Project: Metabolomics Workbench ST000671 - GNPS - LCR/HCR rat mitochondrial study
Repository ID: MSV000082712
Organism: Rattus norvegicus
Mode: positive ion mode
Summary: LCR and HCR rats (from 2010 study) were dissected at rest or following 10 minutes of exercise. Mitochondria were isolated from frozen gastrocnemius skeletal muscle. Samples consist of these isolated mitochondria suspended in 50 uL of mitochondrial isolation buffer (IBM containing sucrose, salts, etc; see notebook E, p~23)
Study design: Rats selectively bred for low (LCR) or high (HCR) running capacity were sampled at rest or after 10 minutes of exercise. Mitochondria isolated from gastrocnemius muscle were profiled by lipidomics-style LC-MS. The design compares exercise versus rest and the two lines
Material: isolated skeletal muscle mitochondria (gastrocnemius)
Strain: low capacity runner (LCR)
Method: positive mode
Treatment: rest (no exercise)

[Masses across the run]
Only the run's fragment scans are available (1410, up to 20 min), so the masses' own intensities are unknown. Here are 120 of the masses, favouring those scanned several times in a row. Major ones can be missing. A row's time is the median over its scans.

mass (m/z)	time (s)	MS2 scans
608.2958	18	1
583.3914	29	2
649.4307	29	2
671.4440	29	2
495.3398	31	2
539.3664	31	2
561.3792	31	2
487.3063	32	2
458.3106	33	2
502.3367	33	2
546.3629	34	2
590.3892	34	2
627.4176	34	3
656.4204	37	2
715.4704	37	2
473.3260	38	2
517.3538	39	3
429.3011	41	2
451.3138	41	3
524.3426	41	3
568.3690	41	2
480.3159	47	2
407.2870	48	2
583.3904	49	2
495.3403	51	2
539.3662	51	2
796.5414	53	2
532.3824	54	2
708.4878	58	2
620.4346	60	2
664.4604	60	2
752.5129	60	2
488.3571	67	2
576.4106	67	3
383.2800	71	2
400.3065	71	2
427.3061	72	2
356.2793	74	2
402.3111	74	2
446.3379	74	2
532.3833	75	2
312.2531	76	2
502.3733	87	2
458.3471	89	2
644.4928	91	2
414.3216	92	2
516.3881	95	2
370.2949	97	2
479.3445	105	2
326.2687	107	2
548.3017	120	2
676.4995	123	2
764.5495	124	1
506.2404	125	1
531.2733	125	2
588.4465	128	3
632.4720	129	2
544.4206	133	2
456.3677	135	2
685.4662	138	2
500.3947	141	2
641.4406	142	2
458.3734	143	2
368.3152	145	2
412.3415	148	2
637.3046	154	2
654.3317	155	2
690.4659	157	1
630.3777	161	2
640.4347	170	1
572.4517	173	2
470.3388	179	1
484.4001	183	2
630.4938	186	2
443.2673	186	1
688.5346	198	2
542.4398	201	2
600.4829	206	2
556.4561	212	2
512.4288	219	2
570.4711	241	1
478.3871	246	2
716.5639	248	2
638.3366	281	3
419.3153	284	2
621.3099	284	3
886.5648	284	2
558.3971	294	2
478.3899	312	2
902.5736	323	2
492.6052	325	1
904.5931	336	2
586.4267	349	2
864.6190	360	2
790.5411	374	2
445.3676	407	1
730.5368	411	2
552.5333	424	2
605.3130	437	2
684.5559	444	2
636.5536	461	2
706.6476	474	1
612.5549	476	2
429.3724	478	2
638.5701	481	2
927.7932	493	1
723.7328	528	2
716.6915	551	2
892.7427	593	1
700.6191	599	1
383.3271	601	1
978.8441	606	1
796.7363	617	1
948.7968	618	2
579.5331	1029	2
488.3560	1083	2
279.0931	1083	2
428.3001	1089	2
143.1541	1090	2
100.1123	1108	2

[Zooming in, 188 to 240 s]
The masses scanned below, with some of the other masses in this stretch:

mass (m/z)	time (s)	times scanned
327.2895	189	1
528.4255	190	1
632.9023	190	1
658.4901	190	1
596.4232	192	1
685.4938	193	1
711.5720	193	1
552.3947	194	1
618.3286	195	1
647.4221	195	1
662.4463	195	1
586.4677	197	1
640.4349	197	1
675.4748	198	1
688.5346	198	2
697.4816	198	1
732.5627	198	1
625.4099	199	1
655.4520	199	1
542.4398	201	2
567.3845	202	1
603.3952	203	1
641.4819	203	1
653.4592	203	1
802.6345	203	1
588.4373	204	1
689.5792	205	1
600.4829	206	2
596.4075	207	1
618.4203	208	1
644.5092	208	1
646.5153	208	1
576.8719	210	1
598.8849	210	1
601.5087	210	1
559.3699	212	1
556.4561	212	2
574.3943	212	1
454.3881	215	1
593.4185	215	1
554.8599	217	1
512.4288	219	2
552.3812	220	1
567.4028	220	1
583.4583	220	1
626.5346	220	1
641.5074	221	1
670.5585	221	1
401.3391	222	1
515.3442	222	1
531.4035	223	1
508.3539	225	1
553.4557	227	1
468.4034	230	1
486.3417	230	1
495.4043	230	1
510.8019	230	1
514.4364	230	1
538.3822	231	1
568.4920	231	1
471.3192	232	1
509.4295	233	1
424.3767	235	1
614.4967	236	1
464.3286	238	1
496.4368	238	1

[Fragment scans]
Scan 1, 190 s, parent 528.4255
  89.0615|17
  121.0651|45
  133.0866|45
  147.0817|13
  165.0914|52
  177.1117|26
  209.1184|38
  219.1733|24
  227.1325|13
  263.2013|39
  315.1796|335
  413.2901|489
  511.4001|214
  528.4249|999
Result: Likely formula C30H54O6 ([M+NH4]+, ion C30H58NO6+).

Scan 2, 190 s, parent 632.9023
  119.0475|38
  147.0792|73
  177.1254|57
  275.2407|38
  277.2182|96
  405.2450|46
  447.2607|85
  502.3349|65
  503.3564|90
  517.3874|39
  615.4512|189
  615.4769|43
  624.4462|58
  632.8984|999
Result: Formula: undetermined. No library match.

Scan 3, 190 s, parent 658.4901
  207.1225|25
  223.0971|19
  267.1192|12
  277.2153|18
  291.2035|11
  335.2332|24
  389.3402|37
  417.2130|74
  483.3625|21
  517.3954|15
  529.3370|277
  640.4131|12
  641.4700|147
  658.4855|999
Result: Likely formula C36H64O9 ([M+NH4]+, ion C36H68NO9+).

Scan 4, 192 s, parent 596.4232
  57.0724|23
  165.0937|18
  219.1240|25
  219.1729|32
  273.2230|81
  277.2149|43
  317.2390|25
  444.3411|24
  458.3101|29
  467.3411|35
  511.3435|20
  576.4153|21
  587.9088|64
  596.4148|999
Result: Losses from the precursor: HF to 576.4153. Formula: undetermined. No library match.

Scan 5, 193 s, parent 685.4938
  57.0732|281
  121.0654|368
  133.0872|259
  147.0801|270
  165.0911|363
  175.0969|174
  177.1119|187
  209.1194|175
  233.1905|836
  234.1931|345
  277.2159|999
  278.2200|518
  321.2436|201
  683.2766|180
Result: Small ions: 121.0654 C8H9O+. Formula: undetermined. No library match.

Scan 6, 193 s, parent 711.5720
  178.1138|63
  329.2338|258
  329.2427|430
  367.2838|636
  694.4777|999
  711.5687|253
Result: Ion formula probably C40H80NaO8+. This ion alone may not settle the call.

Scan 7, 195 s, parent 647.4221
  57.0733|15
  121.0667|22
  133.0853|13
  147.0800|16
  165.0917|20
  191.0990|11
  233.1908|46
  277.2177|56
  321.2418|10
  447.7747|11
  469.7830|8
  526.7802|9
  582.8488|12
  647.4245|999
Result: Formula: undetermined. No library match.

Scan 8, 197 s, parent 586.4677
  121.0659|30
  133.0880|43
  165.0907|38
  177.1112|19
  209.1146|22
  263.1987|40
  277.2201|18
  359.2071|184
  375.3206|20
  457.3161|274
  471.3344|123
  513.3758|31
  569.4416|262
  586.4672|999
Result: Likely formula C33H60O7 ([M+NH4]+, ion C33H64NO7+).

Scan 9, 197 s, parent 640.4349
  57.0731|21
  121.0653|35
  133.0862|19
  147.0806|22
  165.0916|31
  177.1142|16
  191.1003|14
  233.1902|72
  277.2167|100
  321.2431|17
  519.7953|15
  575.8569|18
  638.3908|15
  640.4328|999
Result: Small ions: 121.0653 C8H9O+. Tentative formulas, best first: C42H58NO4+, score 0.12. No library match.

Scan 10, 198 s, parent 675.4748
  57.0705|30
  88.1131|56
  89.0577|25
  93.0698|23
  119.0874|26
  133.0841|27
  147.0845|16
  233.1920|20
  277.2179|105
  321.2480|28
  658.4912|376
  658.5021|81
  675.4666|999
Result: Small ions: 93.0698 C7H9+, 88.1131 C5H14N+, 57.0705 C4H9+. Formula: undetermined. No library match.

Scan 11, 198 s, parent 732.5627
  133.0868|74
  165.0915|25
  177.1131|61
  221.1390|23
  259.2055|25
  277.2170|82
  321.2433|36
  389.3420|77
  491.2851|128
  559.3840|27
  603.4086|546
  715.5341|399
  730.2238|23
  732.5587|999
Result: Losses from the precursor: NH3 to 715.5341. [M+NH4]+ of C40H74O10; best candidate, uncertain: CC(C)(C)CC(C)(C)c1ccc(OCCOCCOCCOCCOCCOCCOCCOCCOCCO)c(C(C)(C)CC(C)(C)C)c1. Class: Benzene and substituted derivatives.
Candidates for C40H74O10 [M+NH4]+, with the chance of each: CC(C)(C)CC(C)(C)c1ccc(OCCOCCOCCOCCOCCOCCOCCOCCOCCO)c(C(C)(C)CC(C)(C)C)c1 68% | none of these 32%

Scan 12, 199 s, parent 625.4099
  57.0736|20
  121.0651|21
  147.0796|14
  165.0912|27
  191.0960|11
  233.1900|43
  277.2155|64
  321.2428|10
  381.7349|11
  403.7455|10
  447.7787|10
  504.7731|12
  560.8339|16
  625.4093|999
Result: Tentative formulas, best first: C38H57O7+, score 0.21. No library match.

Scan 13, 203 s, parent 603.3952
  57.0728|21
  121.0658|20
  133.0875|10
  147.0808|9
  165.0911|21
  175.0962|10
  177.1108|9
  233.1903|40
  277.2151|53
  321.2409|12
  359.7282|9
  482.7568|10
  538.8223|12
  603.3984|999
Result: Small ions: 121.0658 C8H9O+. Formula: undetermined. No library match.

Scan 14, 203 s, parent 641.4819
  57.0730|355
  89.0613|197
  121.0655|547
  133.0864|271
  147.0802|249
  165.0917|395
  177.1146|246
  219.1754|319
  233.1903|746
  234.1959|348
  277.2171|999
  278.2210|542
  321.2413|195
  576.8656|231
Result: Ion formula probably C33H69O11+. This spectrum alone may not be enough to confirm it.
Candidates for C33H68O11 [M+H]+, with the chance of each: C13-Alcohol-10-ethoxylate, CCCCCCCCCCCCCOCCOCCOCCOCCOCCOCCOCCOCCOCCOCCO 21% | none of these 79%

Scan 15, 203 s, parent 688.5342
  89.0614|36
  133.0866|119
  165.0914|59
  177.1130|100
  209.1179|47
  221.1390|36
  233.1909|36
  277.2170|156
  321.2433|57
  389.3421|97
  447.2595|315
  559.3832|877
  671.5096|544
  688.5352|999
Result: Likely formula C38H70O9 ([M+NH4]+, ion C38H74NO9+).
Candidates for C38H70O9 [M+NH4]+, with the chance of each: CC(C)(C)CC(C)(C)c1ccc(OCCOCCOCCOCCOCCOCCOCCOCCO)c(C(C)(C)CC(C)(C)C)c1 (in silico) 20% | none of these 80%

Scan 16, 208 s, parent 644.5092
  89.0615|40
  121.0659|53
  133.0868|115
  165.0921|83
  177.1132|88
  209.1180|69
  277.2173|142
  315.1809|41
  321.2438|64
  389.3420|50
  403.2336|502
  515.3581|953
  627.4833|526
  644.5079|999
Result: Assigned ions: 627.4833 C36H67O8+, 515.3581 C28H51O8+. Likely formula C36H66O8 ([M+NH4]+, ion C36H70NO8+). Class: Benzene and substituted derivatives.
Candidates for C36H66O8 [M+NH4]+, with the chance of each: CC(C)(C)CC(C)(C)c1ccc(OCCOCCOCCOCCOCCOCCOCCO)c(C(C)(C)CC(C)(C)C)c1 (in silico) 17% | CCCCCCCCOCCOCCOCCOCCOCCOCCOCCOc1ccc(C(C)(C)CC(C)(C)C)cc1 (in silico) 5% | none of these 78%

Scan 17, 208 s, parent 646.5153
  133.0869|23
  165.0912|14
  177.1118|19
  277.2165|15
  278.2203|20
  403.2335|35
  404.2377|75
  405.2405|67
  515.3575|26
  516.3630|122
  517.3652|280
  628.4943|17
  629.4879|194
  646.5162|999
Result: Losses from the precursor: NH3 to 629.4879. Ion formula probably C36H70NO8+. What was isolated is the M+2 isotope of that ion.

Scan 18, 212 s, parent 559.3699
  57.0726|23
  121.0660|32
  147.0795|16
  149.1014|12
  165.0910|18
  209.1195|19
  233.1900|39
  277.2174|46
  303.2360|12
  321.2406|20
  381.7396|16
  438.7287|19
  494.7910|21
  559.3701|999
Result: Small ions: 121.0660 C8H9O+. Formula: undetermined. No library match.

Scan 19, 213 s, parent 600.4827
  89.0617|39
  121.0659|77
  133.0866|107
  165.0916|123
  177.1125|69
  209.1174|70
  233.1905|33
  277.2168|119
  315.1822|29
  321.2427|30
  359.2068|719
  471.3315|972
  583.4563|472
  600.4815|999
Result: Likely formula C34H62O7 ([M+NH4]+, ion C34H66NO7+).
Candidates for C34H62O7 [M+NH4]+, with the chance of each: CCCCCCCCOCCOCCOCCOCCOCCOCCOc1ccc(C(C)(C)CC(C)(C)C)cc1 (in silico) 10% | CC(C)(C)CC(C)(C)c1ccc(OCCOCCOCCOCCOCCOCCO)c(C(C)(C)CC(C)(C)C)c1 (in silico) 9% | none of these 81%

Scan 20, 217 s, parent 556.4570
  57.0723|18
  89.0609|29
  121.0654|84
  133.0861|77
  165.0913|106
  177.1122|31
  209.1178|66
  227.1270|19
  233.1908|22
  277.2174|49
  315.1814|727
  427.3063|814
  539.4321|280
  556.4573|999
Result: Fragment formulas: 427.3063 C24H43O6+, 315.1814 C16H27O6+. Likely formula C32H58O6 ([M+NH4]+, ion C32H62NO6+). Class: Benzene and substituted derivatives.
Candidates for C32H58O6 [M+NH4]+, with the chance of each: CCCCCCCCOCCOCCOCCOCCOCCOc1ccc(C(C)(C)CC(C)(C)C)cc1 (in silico) 13% | CCCCC(CC)COCCOCCOCCOCCOCCOc1ccc(C(C)(C)CC(C)(C)C)cc1 (in silico) 6% | none of these 81%

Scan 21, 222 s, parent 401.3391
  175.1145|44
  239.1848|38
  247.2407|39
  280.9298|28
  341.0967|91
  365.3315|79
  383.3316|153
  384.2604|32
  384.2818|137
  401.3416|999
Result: Assigned ions: 383.3316 C27H43O+, 247.2407 C18H31+. Ion formula probably C27H45O2+.

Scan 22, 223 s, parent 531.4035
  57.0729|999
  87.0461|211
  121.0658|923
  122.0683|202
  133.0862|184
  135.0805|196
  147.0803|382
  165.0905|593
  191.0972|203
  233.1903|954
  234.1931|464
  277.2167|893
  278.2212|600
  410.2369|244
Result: Ion formula C33H55O5+; adduct and structure open.

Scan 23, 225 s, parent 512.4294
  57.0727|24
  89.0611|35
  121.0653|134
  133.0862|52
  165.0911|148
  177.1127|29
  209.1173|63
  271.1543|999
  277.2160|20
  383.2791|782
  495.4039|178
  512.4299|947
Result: Likely formula C30H54O5 ([M+NH4]+, ion C30H58NO5+).
Candidates for C30H54O5 [M+NH4]+, with the chance of each: CCCCCCCCOCCOCCOCCOCCOc1ccc(C(C)(C)CC(C)(C)C)cc1 (in silico) 13% | none of these 87%

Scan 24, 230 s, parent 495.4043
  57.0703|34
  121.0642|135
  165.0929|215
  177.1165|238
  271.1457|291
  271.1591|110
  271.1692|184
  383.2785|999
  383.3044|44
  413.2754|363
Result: Ion formula probably C30H55O5+. This ion alone may not settle the call.

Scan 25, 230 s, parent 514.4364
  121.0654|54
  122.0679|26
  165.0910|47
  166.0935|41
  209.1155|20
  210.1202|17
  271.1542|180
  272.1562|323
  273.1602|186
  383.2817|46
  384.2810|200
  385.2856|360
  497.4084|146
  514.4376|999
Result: Losses from the precursor: NH3 to 497.4084. Ion formula probably C30H58NO5+. What was isolated is the M+2 isotope of that ion.

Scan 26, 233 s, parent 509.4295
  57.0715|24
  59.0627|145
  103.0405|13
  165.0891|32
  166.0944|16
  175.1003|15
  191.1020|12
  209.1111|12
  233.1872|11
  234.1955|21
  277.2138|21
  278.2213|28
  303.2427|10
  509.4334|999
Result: Ion formula probably C30H57N2O4+. This ion alone may not settle the call.

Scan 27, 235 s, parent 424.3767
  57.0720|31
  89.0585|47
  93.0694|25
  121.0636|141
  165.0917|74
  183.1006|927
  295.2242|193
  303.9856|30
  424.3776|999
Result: Ion formula probably C26H50NO3+.

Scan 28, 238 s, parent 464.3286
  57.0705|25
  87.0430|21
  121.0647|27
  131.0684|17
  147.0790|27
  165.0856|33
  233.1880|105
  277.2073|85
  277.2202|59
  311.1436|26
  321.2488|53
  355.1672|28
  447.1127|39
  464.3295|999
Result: Small ions: 87.0430 C4H7O2+, 57.0705 C4H9+. Formula: undetermined. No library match.

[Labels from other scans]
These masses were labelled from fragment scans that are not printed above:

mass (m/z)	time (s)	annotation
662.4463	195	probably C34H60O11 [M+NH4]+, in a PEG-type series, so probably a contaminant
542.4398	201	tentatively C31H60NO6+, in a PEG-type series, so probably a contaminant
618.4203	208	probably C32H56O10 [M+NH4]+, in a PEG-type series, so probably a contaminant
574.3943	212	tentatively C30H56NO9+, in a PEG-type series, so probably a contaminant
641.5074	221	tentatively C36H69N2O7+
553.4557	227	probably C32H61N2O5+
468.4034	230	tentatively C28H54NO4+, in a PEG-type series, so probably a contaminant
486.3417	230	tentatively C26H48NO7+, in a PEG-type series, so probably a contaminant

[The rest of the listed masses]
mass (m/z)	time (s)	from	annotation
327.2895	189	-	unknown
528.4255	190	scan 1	probably C30H54O6 [M+NH4]+, in a PEG-type series, so probably a contaminant
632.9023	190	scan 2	unknown
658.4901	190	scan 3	probably C36H64O9 [M+NH4]+
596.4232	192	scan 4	unknown
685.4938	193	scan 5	unknown
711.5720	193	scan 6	tentatively C40H80NaO8+
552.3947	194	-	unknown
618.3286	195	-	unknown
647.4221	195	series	probably a PEG-type polymer or detergent, in a series 44.026 Da apart in neutral mass
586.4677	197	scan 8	probably C33H60O7 [M+NH4]+, in a PEG-type series, so probably a contaminant
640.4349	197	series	probably a PEG-type polymer or detergent, in a series 44.026 Da apart in neutral mass
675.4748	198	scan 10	unknown
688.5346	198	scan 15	probably C38H70O9 [M+NH4]+, in a PEG-type series, so probably a contaminant
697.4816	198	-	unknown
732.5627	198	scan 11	tentatively CC(C)(C)CC(C)(C)c1ccc(OCCOCCOCCOCCOCCOCCOCCOCCOCCO)c(C(C)(C)CC(C)(C)C)c1, C40H74O10 [M+NH4]+, usually a lab contaminant
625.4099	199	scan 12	unknown
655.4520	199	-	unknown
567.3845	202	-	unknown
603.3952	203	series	probably a PEG-type polymer or detergent, in a series 44.026 Da apart in neutral mass
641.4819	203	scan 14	tentatively C33H69O11+
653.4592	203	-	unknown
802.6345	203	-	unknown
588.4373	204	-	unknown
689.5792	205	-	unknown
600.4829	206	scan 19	probably C34H62O7 [M+NH4]+, in a PEG-type series, so probably a contaminant
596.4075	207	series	probably a PEG-type polymer or detergent, in a series 44.026 Da apart in neutral mass
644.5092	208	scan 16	probably C36H66O8 [M+NH4]+, in a PEG-type series, so probably a contaminant
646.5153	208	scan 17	perhaps an isotope peak of C36H70NO8+
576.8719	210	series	probably a PEG-type polymer or detergent, in a series 44.026 Da apart in neutral mass
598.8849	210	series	probably a PEG-type polymer or detergent, in a series 44.026 Da apart in neutral mass
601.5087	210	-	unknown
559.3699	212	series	probably a PEG-type polymer or detergent, in a series 44.026 Da apart in neutral mass
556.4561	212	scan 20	probably C32H58O6 [M+NH4]+, in a PEG-type series, so probably a contaminant
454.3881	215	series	probably a PEG-type polymer or detergent, in a series 44.026 Da apart in neutral mass
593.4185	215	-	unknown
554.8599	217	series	probably a PEG-type polymer or detergent, in a series 44.026 Da apart in neutral mass
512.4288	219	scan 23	probably C30H54O5 [M+NH4]+, in a PEG-type series, so probably a contaminant
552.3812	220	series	probably a PEG-type polymer or detergent, in a series 44.026 Da apart in neutral mass
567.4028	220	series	probably a PEG-type polymer or detergent, in a series 44.026 Da apart in neutral mass
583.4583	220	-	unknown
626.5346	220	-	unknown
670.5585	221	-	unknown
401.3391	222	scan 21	tentatively C27H45O2+
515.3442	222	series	probably a PEG-type polymer or detergent, in a series 44.026 Da apart in neutral mass
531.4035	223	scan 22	probably C33H55O5+
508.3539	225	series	probably a PEG-type polymer or detergent, in a series 44.026 Da apart in neutral mass
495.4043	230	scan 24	tentatively C30H55O5+
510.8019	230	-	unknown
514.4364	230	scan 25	perhaps an isotope peak of C30H58NO5+
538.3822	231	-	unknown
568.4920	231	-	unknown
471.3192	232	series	probably a PEG-type polymer or detergent, in a series 44.026 Da apart in neutral mass
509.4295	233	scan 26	tentatively C30H57N2O4+
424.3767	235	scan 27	tentatively C26H50NO3+, in a PEG-type series, so probably a contaminant
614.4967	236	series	probably a PEG-type polymer or detergent, in a series 44.026 Da apart in neutral mass
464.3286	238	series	probably a PEG-type polymer or detergent, in a series 44.026 Da apart in neutral mass
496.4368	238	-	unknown